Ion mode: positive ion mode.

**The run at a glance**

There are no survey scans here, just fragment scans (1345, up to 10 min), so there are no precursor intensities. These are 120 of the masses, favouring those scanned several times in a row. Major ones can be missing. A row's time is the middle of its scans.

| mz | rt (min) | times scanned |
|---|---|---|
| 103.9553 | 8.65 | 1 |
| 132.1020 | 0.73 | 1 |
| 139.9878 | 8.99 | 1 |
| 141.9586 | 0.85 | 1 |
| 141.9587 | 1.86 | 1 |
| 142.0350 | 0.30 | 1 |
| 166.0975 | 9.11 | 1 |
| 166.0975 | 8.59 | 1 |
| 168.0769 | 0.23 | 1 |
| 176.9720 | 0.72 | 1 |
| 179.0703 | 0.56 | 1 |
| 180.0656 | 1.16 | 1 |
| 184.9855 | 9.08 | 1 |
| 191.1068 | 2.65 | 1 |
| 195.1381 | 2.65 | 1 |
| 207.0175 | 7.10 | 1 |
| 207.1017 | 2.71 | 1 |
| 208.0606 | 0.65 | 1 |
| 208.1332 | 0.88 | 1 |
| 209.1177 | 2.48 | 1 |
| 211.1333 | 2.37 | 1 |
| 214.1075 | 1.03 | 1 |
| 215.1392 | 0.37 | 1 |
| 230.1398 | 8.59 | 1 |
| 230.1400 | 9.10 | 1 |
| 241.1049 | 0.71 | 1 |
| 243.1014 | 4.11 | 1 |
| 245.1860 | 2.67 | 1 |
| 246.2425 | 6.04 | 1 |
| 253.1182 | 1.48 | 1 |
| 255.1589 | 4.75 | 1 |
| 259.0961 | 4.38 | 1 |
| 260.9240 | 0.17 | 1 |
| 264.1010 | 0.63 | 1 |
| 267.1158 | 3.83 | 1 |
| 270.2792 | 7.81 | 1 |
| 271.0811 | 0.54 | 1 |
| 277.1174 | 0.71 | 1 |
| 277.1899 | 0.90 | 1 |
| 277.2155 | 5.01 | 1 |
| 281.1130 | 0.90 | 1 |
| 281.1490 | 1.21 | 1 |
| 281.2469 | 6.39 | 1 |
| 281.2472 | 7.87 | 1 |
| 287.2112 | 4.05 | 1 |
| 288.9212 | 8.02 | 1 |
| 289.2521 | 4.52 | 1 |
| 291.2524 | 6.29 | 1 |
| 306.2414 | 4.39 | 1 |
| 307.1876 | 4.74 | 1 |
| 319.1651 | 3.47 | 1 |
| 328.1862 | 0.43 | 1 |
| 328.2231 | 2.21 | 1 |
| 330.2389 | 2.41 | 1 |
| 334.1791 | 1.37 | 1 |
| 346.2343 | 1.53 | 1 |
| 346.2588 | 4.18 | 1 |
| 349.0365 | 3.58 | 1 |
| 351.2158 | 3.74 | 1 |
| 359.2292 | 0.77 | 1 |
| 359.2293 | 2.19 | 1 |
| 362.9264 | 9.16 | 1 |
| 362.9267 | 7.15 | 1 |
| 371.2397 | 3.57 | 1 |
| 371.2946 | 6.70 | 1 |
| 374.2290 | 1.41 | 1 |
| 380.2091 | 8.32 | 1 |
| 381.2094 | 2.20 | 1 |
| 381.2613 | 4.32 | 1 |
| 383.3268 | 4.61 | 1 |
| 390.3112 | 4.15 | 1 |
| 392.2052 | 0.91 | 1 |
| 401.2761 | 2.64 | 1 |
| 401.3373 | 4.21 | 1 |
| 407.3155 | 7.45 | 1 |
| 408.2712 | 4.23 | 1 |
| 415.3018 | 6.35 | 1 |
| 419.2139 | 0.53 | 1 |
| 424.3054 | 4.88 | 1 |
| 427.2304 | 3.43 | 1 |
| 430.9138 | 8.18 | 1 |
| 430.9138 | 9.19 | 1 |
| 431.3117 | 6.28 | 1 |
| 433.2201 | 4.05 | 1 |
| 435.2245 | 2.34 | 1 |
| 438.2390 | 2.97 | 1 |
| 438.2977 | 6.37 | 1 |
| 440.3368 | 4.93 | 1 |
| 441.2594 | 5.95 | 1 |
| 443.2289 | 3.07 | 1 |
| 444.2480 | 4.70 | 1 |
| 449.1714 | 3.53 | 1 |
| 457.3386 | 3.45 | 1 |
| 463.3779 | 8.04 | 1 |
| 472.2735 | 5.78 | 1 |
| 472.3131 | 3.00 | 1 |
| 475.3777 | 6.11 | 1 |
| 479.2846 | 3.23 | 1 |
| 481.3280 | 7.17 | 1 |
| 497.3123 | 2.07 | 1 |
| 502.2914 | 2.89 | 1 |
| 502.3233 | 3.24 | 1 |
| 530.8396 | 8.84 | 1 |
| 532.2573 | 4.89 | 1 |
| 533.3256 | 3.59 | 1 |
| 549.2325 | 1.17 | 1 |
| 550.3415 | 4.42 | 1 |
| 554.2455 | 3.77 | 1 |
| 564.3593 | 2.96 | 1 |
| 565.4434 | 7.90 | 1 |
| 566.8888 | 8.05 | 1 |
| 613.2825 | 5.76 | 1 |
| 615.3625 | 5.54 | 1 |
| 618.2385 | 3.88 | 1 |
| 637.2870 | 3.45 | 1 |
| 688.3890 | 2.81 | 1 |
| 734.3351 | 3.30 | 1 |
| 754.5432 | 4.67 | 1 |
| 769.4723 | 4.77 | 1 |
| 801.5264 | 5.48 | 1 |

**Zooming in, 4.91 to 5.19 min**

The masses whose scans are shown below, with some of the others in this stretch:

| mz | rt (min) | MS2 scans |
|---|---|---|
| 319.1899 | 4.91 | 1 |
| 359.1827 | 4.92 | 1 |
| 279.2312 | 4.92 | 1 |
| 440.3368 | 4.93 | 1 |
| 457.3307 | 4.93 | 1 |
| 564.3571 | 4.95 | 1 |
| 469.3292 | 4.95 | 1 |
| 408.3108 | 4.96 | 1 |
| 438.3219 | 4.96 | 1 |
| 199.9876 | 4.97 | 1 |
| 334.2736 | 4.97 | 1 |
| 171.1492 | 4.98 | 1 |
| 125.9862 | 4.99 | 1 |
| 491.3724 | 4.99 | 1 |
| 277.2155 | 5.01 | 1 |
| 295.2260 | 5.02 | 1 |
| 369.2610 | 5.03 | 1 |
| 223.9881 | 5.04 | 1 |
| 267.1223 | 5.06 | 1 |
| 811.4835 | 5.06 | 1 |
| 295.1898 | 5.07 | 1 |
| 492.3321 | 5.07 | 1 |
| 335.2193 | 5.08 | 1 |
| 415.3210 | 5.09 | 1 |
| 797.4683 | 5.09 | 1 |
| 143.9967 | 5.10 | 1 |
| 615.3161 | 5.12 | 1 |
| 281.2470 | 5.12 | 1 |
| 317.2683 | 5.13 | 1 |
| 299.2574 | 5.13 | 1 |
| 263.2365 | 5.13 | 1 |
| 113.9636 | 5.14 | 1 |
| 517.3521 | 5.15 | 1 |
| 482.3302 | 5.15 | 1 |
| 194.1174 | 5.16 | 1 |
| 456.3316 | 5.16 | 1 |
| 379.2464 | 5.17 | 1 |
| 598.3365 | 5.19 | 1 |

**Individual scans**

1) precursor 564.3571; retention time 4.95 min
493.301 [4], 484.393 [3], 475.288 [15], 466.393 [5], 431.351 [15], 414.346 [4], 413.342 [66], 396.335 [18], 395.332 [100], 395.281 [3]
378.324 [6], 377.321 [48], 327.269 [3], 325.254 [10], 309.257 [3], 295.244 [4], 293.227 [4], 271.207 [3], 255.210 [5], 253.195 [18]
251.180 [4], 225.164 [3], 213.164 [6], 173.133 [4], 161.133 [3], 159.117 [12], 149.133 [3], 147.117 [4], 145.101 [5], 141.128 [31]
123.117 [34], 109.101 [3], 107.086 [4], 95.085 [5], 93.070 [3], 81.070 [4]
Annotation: Likely formula C28H50O8S ([M+NH4]+, ion C28H54NO8S+).

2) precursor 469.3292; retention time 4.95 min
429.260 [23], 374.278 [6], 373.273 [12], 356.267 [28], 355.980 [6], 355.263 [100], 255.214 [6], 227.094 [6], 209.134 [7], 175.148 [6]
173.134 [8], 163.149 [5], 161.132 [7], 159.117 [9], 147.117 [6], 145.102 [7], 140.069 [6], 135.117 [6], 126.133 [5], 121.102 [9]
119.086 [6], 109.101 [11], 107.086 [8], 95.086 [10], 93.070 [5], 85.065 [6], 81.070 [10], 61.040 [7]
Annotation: Likely formula C25H41NO6 ([M+NH4]+, ion C25H45N2O6+). Confidence 0.80.
Assigned peaks: 81.070 C6H9+; 85.065 C5H9O+; 93.070 C7H9+; 95.086 C7H11+; 107.086 C8H11+; 109.101 C8H13+; 119.086 C9H11+; 121.102 C9H13+; 135.117 C10H15+; 145.102 C11H13+; 147.117 C11H15+; 159.117 C12H15+; 163.149 C12H19+; 175.148 C13H19+; 355.263 C24H35O2+; 373.273 C24H37O3+
Candidates for C25H41NO6 [M+NH4]+, with the chance of each: CC(CCC(=O)O)C1CCC2C3C(O)CC4CC(OC(N)=O)CCC4(C)C3CC(O)C12C (in silico), p=0.22; something else, p=0.78

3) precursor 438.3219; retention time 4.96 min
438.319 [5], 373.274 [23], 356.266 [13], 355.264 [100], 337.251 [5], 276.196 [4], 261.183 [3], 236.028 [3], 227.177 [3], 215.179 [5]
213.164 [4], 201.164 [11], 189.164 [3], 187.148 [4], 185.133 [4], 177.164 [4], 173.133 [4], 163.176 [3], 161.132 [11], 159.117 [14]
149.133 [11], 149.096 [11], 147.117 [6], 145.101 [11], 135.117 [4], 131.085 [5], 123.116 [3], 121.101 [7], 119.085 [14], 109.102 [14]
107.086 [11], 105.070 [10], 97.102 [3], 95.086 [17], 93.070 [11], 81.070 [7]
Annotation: Best ion formula, uncertain: C25H44NO5+. Confidence 0.59.
Assigned peaks: 81.070 C6H9+; 93.070 C7H9+; 95.086 C7H11+; 105.070 C8H9+; 107.086 C8H11+; 109.102 C8H13+; 119.085 C9H11+; 121.101 C9H13+; 131.085 C10H11+; 135.117 C10H15+; 145.101 C11H13+; 147.117 C11H15+; 149.096 C10H13O+; 149.133 C11H17+; 159.117 C12H15+; 161.132 C12H17+; 173.133 C13H17+; 185.133 C14H17+; 187.148 C14H19+; 201.164 C15H21+; 213.164 C16H21+; 215.179 C16H23+; 355.264 C24H35O2+; 373.274 C24H37O3+; 438.319 C25H44NO5+ (precursor)

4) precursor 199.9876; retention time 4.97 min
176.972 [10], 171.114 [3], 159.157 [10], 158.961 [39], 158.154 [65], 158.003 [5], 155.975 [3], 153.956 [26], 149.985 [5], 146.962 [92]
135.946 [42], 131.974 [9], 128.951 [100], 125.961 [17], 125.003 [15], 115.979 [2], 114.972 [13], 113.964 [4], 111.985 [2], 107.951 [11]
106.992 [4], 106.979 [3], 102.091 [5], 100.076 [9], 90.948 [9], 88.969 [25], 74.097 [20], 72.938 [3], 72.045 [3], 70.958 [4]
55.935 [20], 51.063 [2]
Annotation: Likely inorganic or metal-containing ion. Confidence 0.80.

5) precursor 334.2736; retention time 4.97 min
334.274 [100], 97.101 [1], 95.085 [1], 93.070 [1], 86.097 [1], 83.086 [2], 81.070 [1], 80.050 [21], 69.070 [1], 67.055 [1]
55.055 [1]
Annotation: [M]+ of C21H36NO2; probably 16-pyridin-1-ium-1-ylhexadecanoic acid, O=C(O)CCCCCCCCCCCCCCC[n+]1ccccc1 or a near isomer. Confidence 0.72.
Assigned peaks: 69.070 C5H9+; 80.050 C5H6N+; 83.086 C6H11+; 334.274 C21H36NO2+ (precursor)

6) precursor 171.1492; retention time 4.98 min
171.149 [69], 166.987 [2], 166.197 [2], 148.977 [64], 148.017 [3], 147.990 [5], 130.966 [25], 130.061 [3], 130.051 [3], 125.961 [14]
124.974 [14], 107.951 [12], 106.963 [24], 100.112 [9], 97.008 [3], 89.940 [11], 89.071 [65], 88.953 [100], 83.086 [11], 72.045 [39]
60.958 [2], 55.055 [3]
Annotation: Likely formula C9H18N2O ([M+H]+, ion C9H19N2O+). Much of the strong signal is not assigned to this ion.

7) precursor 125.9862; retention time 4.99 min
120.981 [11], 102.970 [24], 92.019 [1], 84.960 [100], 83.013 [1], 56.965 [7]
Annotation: Likely calcium adduct ion: CaC3H4NO2+. Confidence 0.65.

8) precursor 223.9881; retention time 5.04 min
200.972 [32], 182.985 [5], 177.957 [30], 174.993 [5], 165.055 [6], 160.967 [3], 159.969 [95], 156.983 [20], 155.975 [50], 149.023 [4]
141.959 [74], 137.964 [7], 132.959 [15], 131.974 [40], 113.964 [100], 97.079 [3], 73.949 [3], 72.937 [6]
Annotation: Likely inorganic or metal-containing ion. Confidence 0.80.

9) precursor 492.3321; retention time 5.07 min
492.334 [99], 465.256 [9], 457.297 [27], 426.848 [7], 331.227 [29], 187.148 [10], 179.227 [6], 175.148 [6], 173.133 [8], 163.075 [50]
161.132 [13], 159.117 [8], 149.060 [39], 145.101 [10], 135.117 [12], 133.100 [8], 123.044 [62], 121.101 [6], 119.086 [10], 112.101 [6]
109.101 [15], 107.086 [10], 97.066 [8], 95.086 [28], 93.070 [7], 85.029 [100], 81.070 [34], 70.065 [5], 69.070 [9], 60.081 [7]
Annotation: Best ion formula, uncertain: C28H46NO6+. Confidence 0.90.
Assigned peaks: 60.081 C3H10N+; 69.070 C5H9+; 70.065 C4H8N+; 81.070 C6H9+; 85.029 C4H5O2+; 93.070 C7H9+; 95.086 C7H11+; 97.066 C6H9O+; 107.086 C8H11+; 109.101 C8H13+; 119.086 C9H11+; 121.101 C9H13+; 123.044 C7H7O2+; 133.100 C10H13+; 135.117 C10H15+; 145.101 C11H13+; 149.060 C9H9O2+; 159.117 C12H15+; 161.132 C12H17+; 163.075 C10H11O2+; 173.133 C13H17+; 175.148 C13H19+; 187.148 C14H19+; 331.227 C21H31O3+; 457.297 C28H41O5+; 492.334 C28H46NO6+ (precursor)

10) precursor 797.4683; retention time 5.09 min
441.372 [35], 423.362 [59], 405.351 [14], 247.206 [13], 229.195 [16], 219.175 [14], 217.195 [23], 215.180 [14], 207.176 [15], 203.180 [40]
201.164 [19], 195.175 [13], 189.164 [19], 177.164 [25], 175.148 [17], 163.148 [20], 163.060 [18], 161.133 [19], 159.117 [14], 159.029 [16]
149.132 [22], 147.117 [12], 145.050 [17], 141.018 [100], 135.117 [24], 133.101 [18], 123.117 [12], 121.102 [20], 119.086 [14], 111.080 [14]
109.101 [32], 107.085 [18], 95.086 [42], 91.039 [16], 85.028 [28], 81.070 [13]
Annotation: Tentatively Soyasaponin III, CC1(C)CC(O)C2(C)CCC3(C)C(=CCC4C5(C)CCC(OC6OC(C(=O)O)C(O)C(O)C6OC6OC(CO)C(O)C(O)C6O)C(C)(CO)C5CCC43C)C2C1 or a related isomer (C42H68O14, [M+H]+). Confidence 0.52.
Assigned peaks: 81.070 C6H9+; 85.028 C4H5O2+; 91.039 C3H7O3+; 95.086 C7H11+; 107.085 C8H11+; 109.101 C8H13+; 111.080 C7H11O+; 119.086 C9H11+; 121.102 C9H13+; 123.117 C9H15+; 133.101 C10H13+; 135.117 C10H15+; 141.018 C6H5O4+; 145.050 C6H9O4+; 147.117 C11H15+; 149.132 C11H17+; 159.029 C6H7O5+; 159.117 C12H15+; 161.133 C12H17+; 163.060 C6H11O5+; 163.148 C12H19+; 175.148 C13H19+; 177.164 C13H21+; 189.164 C14H21+; 195.175 C13H23O+; 201.164 C15H21+; 203.180 C15H23+; 207.176 C14H23O+; 215.180 C16H23+; 217.195 C16H25+; 219.175 C15H23O+; 229.195 C17H25+; 247.206 C17H27O+; 405.351 C30H45+; 423.362 C30H47O+; 441.372 C30H49O2+
Candidates for C42H68O14 [M+H]+, with the chance of each: Soyasaponin III, CC1(C)CC(O)C2(C)CCC3(C)C(=CCC4C5(C)CCC(OC6OC(C(=O)O)C(O)C(O)C6OC6OC(CO)C(O)C(O)C6O)C(C)(CO)C5CCC43C)C2C1, p=0.29; something else, p=0.71

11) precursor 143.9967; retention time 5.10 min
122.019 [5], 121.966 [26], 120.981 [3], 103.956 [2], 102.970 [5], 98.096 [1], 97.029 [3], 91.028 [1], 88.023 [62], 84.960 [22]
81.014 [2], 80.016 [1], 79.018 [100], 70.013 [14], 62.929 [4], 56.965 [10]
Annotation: Likely inorganic or metal-containing ion. This scan alone may not settle the call. Confidence 0.78.

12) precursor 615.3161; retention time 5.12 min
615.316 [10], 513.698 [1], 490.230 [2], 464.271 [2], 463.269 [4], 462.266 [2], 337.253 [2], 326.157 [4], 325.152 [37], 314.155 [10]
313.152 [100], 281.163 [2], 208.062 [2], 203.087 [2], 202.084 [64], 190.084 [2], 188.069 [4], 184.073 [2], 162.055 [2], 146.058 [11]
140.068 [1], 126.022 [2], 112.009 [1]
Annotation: Likely Urobilinogen, CCC1=C(C)C(Cc2[nH]c(Cc3[nH]c(CC4NC(=O)C(C)=C4CC)c(C)c3CCC(=O)O)c(CCC(=O)O)c2C)NC1=O (C33H44N4O6, [M+Na]+). Confidence 0.73.
Assigned peaks: 146.058 C7H9NNaO+; 188.069 C9H11NNaO2+; 202.084 C10H13NNaO2+; 615.316 C33H44N4NaO6+ (precursor)
Candidates for C33H44N4O6 [M+Na]+, with the chance of each: Urobilinogen, CCC1=C(C)C(Cc2[nH]c(Cc3[nH]c(CC4NC(=O)C(C)=C4CC)c(C)c3CCC(=O)O)c(CCC(=O)O)c2C)NC1=O, p=0.73; CCC1=C(C)C(Cc2[nH]c(Cc3[nH]c(CC4NC(=O)C(CC)=C4C)c(C)c3CCC(=O)O)c(CCC(=O)O)c2C)NC1=O, p=0.08; something else, p=0.19

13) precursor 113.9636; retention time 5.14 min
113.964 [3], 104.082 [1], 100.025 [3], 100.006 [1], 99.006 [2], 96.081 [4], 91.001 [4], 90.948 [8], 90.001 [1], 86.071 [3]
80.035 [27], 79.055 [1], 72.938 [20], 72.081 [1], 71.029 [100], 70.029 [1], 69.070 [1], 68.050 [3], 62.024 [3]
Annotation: Likely iron adduct ion: FeC2H4NO+. This scan alone may not settle the call. Confidence 0.95.

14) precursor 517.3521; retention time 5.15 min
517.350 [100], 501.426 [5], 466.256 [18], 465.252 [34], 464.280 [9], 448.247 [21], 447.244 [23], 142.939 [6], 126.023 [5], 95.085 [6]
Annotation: Best ion formula, uncertain: C31H49O6+. This scan alone may not settle the call.

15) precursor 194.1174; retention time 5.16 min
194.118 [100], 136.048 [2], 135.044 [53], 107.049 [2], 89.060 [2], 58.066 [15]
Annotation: Tentatively (4-carboxyphenyl)methyl-trimethylazanium, C[N+](C)(C)Cc1ccc(C(=O)O)cc1 (C11H16NO2, [M]+). Confidence 0.58.
Assigned peaks: 58.066 C3H8N+; 107.049 C7H7O+; 135.044 C8H7O2+; 194.118 C11H16NO2+ (precursor)
Candidates for C11H16NO2 [M]+, with the chance of each: (4-carboxyphenyl)methyl-trimethylazanium, C[N+](C)(C)Cc1ccc(C(=O)O)cc1, p=0.58; (3-carboxyphenyl)methyl-trimethylazanium, C[N+](C)(C)Cc1cccc(C(=O)O)c1, p=0.06; something else, p=0.36

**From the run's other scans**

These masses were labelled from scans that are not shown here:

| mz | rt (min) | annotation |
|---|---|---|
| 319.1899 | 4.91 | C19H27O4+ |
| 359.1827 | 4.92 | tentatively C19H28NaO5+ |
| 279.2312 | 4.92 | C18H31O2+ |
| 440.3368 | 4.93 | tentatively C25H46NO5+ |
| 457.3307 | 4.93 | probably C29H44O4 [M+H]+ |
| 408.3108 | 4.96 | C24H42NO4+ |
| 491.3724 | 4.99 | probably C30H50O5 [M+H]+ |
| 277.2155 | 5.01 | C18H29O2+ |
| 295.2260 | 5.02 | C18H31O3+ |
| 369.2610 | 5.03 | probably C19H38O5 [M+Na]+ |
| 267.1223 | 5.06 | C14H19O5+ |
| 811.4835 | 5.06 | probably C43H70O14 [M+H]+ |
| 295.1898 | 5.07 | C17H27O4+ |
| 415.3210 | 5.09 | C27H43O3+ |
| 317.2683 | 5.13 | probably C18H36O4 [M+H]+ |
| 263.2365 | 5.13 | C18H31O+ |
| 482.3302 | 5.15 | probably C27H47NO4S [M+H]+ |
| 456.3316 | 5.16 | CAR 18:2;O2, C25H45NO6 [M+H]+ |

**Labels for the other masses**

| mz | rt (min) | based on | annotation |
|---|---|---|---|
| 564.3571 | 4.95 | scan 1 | probably C28H50O8S [M+NH4]+ |
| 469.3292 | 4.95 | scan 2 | probably C25H41NO6 [M+NH4]+ |
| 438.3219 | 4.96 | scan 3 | tentatively C25H44NO5+ |
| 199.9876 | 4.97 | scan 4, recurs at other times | probably an inorganic or metal-containing ion (perhaps background, or a peak's tail) |
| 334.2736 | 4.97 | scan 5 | likely 16-pyridin-1-ium-1-ylhexadecanoic acid or an isomer, C21H36NO2 [M]+ |
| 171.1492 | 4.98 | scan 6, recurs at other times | probably C9H18N2O [M+H]+ (the spectrum may be mixed) (perhaps background, or a peak's tail) |
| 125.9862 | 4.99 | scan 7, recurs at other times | probably a calcium adduct ion (perhaps background, or a peak's tail) |
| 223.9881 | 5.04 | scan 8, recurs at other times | probably an inorganic or metal-containing ion (perhaps background, or a peak's tail) |
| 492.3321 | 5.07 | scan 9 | tentatively C28H46NO6+ |
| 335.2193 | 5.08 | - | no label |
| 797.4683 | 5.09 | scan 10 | tentatively Soyasaponin III or an isomer, C42H68O14 [M+H]+ |
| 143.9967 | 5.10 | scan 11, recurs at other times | probably an inorganic or metal-containing ion (perhaps background, or a peak's tail) |
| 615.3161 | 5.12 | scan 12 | likely Urobilinogen, C33H44N4O6 [M+Na]+ |
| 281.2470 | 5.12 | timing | probably [M+H-2H2O]+ of the molecule that gives 317.2683 (C18H36O4) |
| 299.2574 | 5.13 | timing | probably [M+H-H2O]+ of the molecule that gives 317.2683 (C18H36O4) |
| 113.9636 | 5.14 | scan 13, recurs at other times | probably an iron adduct ion (perhaps background, or a peak's tail) |
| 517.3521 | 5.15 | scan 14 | tentatively C31H49O6+ |
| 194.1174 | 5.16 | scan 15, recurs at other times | tentatively (4-carboxyphenyl)methyl-trimethylazanium, C11H16NO2 [M]+, usually a lab contaminant (perhaps background, or a peak's tail) |
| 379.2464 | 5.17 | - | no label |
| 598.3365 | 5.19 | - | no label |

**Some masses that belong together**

- At 5.13 min, 3 masses probably come from one molecule, C18H36O4: 317.2683 [M+H]+, 299.2574 [M+H-H2O]+ and 281.2470 [M+H-2H2O]+.